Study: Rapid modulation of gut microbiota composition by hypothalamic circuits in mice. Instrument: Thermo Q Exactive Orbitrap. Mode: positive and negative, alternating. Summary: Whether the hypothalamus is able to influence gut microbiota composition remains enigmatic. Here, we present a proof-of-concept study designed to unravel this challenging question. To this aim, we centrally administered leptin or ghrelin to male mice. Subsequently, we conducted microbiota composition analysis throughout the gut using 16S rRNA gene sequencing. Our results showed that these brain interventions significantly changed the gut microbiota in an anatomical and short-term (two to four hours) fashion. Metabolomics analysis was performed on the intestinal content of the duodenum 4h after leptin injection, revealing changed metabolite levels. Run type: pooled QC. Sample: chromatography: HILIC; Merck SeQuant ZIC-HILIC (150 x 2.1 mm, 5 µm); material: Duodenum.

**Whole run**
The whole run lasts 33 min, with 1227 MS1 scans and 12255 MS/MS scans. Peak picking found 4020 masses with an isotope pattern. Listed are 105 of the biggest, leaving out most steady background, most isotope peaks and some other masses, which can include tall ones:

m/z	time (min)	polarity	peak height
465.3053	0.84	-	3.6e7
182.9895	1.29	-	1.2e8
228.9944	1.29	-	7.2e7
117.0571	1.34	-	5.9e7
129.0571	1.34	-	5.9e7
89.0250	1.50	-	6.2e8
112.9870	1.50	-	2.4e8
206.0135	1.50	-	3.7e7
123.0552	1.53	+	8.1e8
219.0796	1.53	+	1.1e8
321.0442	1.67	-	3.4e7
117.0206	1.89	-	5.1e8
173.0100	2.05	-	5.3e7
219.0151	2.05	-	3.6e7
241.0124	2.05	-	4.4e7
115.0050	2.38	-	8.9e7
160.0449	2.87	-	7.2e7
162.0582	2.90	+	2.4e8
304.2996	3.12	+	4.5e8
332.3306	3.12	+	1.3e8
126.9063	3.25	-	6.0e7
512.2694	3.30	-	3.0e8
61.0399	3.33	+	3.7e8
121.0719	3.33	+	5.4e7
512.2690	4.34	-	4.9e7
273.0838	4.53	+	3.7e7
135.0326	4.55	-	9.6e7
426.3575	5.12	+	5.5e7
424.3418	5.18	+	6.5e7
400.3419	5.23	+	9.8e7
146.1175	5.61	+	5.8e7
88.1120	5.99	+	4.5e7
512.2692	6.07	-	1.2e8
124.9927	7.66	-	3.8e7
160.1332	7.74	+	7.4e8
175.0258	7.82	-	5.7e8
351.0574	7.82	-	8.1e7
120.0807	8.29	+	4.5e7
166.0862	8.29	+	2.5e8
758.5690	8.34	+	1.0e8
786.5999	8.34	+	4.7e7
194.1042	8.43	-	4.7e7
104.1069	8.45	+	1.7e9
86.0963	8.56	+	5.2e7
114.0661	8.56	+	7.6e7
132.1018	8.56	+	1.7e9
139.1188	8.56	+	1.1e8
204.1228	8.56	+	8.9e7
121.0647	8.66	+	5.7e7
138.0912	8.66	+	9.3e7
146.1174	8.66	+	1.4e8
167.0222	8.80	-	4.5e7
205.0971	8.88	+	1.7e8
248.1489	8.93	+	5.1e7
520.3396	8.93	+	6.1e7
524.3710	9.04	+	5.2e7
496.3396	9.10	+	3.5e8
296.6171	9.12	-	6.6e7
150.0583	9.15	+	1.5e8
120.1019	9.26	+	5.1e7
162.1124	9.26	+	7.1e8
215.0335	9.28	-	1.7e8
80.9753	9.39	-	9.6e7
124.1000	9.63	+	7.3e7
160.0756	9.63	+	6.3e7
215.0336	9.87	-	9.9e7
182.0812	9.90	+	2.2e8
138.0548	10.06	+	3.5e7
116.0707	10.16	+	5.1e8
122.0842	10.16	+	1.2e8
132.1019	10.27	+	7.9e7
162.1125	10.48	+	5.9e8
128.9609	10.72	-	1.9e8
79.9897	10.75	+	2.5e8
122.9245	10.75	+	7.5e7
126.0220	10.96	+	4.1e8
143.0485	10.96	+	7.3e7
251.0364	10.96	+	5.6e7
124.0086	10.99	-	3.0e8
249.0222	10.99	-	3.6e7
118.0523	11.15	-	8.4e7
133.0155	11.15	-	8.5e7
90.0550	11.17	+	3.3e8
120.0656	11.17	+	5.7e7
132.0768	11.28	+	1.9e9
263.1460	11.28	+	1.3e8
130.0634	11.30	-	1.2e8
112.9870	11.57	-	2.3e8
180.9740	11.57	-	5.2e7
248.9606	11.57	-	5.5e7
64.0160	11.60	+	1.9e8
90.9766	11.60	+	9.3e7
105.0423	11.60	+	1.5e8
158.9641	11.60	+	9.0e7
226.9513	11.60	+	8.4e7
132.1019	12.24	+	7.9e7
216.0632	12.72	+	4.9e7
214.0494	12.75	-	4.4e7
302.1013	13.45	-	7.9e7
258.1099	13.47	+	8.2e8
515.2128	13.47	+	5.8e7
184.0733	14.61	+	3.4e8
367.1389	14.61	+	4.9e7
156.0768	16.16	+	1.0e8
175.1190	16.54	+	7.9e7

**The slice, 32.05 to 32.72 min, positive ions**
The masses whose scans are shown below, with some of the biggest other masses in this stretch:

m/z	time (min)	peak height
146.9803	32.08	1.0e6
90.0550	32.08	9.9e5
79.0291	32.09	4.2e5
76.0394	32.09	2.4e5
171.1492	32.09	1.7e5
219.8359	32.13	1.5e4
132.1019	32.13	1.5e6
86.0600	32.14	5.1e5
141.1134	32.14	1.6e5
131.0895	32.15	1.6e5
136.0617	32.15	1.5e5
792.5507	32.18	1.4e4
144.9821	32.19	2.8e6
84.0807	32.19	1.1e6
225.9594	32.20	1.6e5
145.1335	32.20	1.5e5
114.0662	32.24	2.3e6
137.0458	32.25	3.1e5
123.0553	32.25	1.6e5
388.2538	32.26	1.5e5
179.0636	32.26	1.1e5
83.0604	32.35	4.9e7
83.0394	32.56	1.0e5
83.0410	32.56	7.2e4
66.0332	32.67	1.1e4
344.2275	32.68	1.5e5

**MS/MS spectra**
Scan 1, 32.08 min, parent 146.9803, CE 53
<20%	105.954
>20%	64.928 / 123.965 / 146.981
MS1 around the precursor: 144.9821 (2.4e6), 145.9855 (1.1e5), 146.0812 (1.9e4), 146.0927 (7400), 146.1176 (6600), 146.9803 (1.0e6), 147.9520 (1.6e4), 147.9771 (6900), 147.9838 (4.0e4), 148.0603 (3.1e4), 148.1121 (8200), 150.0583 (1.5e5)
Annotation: Likely inorganic or metal-containing ion.

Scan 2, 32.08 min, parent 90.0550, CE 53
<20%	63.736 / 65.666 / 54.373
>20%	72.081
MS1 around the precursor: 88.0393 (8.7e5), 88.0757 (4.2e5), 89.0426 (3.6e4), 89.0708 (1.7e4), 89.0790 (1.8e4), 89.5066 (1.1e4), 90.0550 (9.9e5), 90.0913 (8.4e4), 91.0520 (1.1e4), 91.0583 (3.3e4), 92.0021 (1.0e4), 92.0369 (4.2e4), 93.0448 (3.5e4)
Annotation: Ion formula C3H8NO2+; adduct and structure open. This scan alone may not settle the call. Much of the strong signal is not assigned to this ion.

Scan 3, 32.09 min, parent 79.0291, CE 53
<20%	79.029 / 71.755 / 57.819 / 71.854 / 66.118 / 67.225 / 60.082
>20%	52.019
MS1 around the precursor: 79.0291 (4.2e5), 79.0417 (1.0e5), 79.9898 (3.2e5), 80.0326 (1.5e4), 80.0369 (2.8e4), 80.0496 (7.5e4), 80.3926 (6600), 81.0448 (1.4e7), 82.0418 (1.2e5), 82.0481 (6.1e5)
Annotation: Ion formula C4H3N2+; adduct and structure open. This scan alone may not settle the call.
Assigned peaks: m/z 52.019 C3H2N+; m/z 79.029 C4H3N2+ (precursor)

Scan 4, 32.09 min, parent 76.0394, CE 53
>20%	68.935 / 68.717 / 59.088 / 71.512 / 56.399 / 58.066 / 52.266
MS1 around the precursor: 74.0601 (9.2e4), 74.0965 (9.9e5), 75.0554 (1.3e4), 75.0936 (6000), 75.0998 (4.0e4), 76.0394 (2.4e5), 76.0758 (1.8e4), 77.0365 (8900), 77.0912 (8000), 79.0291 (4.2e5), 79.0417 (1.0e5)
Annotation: Tentative composition C2H6NO2+. Much of the strong signal is not assigned to this ion.

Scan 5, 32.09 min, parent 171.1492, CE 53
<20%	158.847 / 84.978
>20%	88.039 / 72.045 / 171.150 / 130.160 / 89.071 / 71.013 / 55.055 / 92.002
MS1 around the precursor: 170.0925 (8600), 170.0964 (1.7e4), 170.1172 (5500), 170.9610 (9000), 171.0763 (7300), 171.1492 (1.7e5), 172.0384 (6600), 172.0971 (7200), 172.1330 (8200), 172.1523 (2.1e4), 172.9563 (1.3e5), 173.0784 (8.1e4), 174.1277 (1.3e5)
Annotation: Tentative composition C9H19N2O+. Much of the strong signal is not assigned to this ion.

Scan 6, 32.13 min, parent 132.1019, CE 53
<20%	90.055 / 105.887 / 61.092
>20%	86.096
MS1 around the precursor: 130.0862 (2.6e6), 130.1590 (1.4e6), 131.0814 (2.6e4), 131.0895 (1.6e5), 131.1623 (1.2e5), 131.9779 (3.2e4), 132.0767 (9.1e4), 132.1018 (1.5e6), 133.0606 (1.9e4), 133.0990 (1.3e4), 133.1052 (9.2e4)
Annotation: Ion C6H14NO2+, likely [M+H]+ of C6H13NO2; structure open. Likely class: Carboxylic acids and derivatives.
Assigned peaks: m/z 86.096 C5H12N+; m/z 90.055 C3H8NO2+
Chance of each structure for C6H13NO2 [M+H]+: Isoleucine, CCC(C)C(N)C(=O)O, p=27%; Leucine, CC(C)CC(N)C(=O)O, p=6%; something else, p=67%

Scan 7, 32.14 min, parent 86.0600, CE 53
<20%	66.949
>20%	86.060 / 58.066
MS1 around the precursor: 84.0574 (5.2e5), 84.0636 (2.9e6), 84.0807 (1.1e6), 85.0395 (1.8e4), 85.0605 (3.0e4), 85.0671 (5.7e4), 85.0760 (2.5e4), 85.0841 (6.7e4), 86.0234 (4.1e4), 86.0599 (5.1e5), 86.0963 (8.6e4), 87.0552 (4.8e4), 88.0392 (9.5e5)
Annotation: Ion formula C4H8NO+; adduct and structure open. This scan alone may not settle the call.
Assigned peaks: m/z 58.066 C3H8N+; m/z 86.060 C4H8NO+ (precursor)
Chance of each structure for C4H7NO [M+H]+: 3-aminobut-3-en-2-one, C=C(N)C(C)=O, p=22%; 1,3-dimethylaziridin-2-one, CC1C(=O)N1C, p=10%; Methacrylamide, C=C(C)C(N)=O, p=7%; something else, p=61%

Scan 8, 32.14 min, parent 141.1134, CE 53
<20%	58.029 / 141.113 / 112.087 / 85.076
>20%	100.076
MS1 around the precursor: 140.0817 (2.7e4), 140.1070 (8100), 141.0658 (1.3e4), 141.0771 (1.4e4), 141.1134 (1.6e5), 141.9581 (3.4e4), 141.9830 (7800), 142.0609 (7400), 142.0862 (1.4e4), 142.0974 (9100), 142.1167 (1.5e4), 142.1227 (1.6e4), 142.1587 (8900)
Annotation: Tentative composition C6H13N4+. This scan alone may not settle the call.

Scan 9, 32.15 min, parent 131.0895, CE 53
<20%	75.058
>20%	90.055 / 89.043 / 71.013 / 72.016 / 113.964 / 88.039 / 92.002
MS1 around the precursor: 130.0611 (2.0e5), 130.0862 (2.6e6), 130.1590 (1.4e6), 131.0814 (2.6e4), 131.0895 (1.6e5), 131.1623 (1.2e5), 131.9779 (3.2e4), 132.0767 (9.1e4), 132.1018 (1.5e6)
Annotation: Ion C6H12NO2+, likely [M+H]+ of C6H11NO2; structure open. What was isolated is the M+1 isotope of that ion. The spectrum may be mixed.

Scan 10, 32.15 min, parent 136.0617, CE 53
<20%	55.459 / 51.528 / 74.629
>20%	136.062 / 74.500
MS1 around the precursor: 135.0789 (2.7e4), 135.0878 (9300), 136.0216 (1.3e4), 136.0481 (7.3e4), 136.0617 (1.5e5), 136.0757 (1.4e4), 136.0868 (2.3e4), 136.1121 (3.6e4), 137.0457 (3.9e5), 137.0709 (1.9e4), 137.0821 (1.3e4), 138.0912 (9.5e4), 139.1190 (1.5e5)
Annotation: Ion formula C5H6N5+; adduct and structure open. This scan alone may not settle the call. The spectrum may be mixed.

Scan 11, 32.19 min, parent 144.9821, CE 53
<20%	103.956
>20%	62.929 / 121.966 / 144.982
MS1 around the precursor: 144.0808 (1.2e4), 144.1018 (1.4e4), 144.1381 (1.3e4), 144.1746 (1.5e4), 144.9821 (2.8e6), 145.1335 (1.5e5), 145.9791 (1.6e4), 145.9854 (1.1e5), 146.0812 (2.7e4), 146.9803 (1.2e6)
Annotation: Likely inorganic or metal-containing ion.

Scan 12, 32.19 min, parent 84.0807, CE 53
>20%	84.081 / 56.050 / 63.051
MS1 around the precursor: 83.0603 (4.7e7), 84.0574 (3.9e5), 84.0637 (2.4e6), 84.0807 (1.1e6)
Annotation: Ion formula C5H10N+; adduct and structure open. This scan alone may not settle the call. The spectrum may be mixed.
Assigned peaks: m/z 56.050 C3H6N+; m/z 84.081 C5H10N+ (precursor)

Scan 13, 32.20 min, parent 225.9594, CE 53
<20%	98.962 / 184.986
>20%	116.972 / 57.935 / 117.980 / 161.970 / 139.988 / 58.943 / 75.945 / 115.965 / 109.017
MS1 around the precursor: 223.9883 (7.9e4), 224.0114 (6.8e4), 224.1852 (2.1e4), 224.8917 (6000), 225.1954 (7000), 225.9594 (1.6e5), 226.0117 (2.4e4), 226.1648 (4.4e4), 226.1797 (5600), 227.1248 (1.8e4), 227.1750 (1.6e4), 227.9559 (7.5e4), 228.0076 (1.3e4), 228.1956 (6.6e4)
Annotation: Likely inorganic or metal-containing ion.

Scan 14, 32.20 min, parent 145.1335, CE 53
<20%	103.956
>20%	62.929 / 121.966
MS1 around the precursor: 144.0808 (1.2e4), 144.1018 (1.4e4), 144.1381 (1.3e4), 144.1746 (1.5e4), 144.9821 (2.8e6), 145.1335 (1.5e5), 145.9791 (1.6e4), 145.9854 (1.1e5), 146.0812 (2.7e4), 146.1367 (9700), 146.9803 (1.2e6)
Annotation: Ion formula C7H17N2O+; adduct and structure open. This ion alone may not settle the call. Much of the strong signal is not assigned to this ion. The spectrum may be mixed.

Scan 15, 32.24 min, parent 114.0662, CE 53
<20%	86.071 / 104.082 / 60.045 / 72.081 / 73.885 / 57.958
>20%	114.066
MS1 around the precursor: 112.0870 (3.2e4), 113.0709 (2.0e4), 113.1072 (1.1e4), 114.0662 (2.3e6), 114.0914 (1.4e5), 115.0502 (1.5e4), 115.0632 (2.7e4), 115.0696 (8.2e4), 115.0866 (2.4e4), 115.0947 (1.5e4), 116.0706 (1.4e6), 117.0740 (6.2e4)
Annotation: Tentatively Creatinine, CN1CC(=O)NC1=N or a related isomer (C4H7N3O, [M+H]+).
Assigned peaks: m/z 60.045 C2H6NO+; m/z 86.071 C3H8N3+; m/z 114.066 C4H8N3O+ (precursor)
Chance of each structure: Creatinine, CN1CC(=O)NC1=N as [M+H]+, p=32%; Creatine, CN(CC(=O)O)C(=N)N as [M+H-H2O]+, p=6%; something else, p=62%

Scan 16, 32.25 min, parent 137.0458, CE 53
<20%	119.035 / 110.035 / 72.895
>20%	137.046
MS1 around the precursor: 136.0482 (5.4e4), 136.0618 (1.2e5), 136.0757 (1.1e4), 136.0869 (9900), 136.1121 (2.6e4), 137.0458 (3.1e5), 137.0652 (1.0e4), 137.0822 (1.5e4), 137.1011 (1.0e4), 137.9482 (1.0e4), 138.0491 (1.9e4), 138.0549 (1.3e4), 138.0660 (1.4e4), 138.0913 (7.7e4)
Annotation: Tentatively Allopurinol, Oc1ncnc2n[nH]cc12 or a related isomer (C5H4N4O, [M+H]+).
Assigned peaks: m/z 110.035 C4H4N3O+; m/z 119.035 C5H3N4+; m/z 137.046 C5H5N4O+ (precursor)
Chance of each structure for C5H4N4O [M+H]+: Allopurinol, Oc1ncnc2n[nH]cc12, p=48%; Hypoxanthine, Oc1ncnc2nc[nH]c12, p=10%; 9-hydroxypurine, On1cnc2cncnc21, p=5%; something else, p=37%

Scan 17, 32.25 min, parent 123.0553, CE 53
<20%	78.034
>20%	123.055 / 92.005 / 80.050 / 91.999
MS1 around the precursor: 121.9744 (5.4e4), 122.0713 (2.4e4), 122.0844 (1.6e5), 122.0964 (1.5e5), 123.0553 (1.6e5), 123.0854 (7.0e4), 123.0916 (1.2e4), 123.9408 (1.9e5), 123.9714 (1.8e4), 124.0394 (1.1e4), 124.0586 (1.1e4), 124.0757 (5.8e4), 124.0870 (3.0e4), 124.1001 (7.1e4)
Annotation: Ion formula C6H7N2O+; adduct and structure open. This scan alone may not settle the call.

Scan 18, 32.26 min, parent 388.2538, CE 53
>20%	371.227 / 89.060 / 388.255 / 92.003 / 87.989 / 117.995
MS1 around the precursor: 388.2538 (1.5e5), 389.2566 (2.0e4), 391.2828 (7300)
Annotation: [M+NH4]+ of C16H34O9, probably Octaethylene glycol, OCCOCCOCCOCCOCCOCCOCCOCCO.
Assigned peaks: m/z 89.060 C4H9O2+ (piece *CCOCCO); m/z 371.227 C16H35O9+; m/z 388.255 C16H38NO9+ (precursor)
Chance of each structure for C16H34O9 [M+NH4]+: Octaethylene glycol, OCCOCCOCCOCCOCCOCCOCCOCCO, p=80%; something else, p=20%

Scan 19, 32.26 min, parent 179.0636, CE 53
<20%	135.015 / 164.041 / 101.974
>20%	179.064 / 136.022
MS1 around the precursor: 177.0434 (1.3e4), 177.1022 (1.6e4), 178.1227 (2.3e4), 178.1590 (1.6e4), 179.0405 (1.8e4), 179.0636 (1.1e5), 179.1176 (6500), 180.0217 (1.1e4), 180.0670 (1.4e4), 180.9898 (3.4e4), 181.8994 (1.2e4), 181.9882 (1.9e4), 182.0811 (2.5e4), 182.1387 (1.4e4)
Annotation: Ion C9H11N2S+, likely [M+H]+ of C9H10N2S; structure open.
Assigned peaks: m/z 135.015 C7H5NS+•; m/z 136.022 C7H6NS+; m/z 164.041 C8H8N2S+•; m/z 179.064 C9H11N2S+ (precursor)
Chance of each structure: N,N-dimethyl-1,3-benzothiazol-2-amine, CN(C)c1nc2ccccc2s1 as [M+H]+, p=9%; N,N-dimethyl-1,3-benzothiazol-1-ium-1-amine, CN(C)[s+]1cnc2ccccc21 as [M]+, p=5%; something else, p=86%

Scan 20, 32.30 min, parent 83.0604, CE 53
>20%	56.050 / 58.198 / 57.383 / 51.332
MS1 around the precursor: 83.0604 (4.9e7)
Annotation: Ion formula C4H7N2+; adduct and structure open. This scan alone may not settle the call. Much of the strong signal is not assigned to this ion.

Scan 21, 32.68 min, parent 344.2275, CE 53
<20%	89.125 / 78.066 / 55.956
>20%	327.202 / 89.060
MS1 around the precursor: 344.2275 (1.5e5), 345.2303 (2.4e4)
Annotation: C14H30O8, seen as [M+NH4]+; assigned to heptaethylene glycol, OCCOCCOCCOCCOCCOCCOCCO.
Assigned peaks: m/z 89.060 C4H9O2+ (piece *CCOCCO); m/z 327.202 C14H31O8+
Chance of each structure for C14H30O8 [M+NH4]+: heptaethylene glycol, OCCOCCOCCOCCOCCOCCOCCO, p=90%; something else, p=10%

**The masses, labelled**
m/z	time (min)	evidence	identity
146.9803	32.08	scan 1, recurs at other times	probably an inorganic or metal-containing ion (perhaps background, or a peak's tail)
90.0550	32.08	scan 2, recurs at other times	probably C3H8NO2+ (the spectrum may be mixed) (perhaps background, or a peak's tail)
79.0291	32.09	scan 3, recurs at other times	probably C4H3N2+ (perhaps background, or a peak's tail)
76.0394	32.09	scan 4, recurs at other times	tentatively C2H6NO2+ (the spectrum may be mixed) (perhaps background, or a peak's tail)
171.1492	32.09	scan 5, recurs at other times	tentatively C9H19N2O+ (the spectrum may be mixed) (perhaps background, or a peak's tail)
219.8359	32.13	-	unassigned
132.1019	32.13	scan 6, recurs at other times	probably C6H13NO2 [M+H]+ (perhaps background, or a peak's tail)
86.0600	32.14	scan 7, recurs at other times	probably C4H8NO+ (perhaps background, or a peak's tail)
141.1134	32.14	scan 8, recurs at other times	tentatively C6H13N4+ (perhaps background, or a peak's tail)
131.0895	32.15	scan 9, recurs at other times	perhaps an isotope peak of C6H12NO2+ (perhaps background, or a peak's tail)
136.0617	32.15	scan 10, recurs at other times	probably C5H6N5+ (the spectrum may be mixed) (perhaps background, or a peak's tail)
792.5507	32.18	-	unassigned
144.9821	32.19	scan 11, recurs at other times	probably an inorganic or metal-containing ion (perhaps background, or a peak's tail)
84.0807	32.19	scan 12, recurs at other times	probably C5H10N+ (the spectrum may be mixed) (perhaps background, or a peak's tail)
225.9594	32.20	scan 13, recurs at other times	probably an inorganic or metal-containing ion (perhaps background, or a peak's tail)
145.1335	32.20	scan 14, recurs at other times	probably C7H17N2O+ (the spectrum may be mixed) (perhaps background, or a peak's tail)
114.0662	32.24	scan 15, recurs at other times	tentatively Creatinine or an isomer, C4H7N3O [M+H]+ (perhaps background, or a peak's tail)
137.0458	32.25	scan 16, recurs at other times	tentatively Allopurinol or an isomer, C5H4N4O [M+H]+ (perhaps background, or a peak's tail)
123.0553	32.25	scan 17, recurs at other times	probably C6H7N2O+ (perhaps background, or a peak's tail)
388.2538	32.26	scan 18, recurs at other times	likely Octaethylene glycol, C16H34O9 [M+NH4]+, usually a lab contaminant (perhaps background, or a peak's tail)
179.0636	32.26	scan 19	probably C9H10N2S [M+H]+
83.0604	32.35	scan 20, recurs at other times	probably C4H7N2+ (the spectrum may be mixed) (perhaps background, or a peak's tail)
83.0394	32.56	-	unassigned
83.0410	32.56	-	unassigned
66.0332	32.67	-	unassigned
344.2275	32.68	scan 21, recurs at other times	heptaethylene glycol, C14H30O8 [M+NH4]+, usually a lab contaminant (perhaps background, or a peak's tail)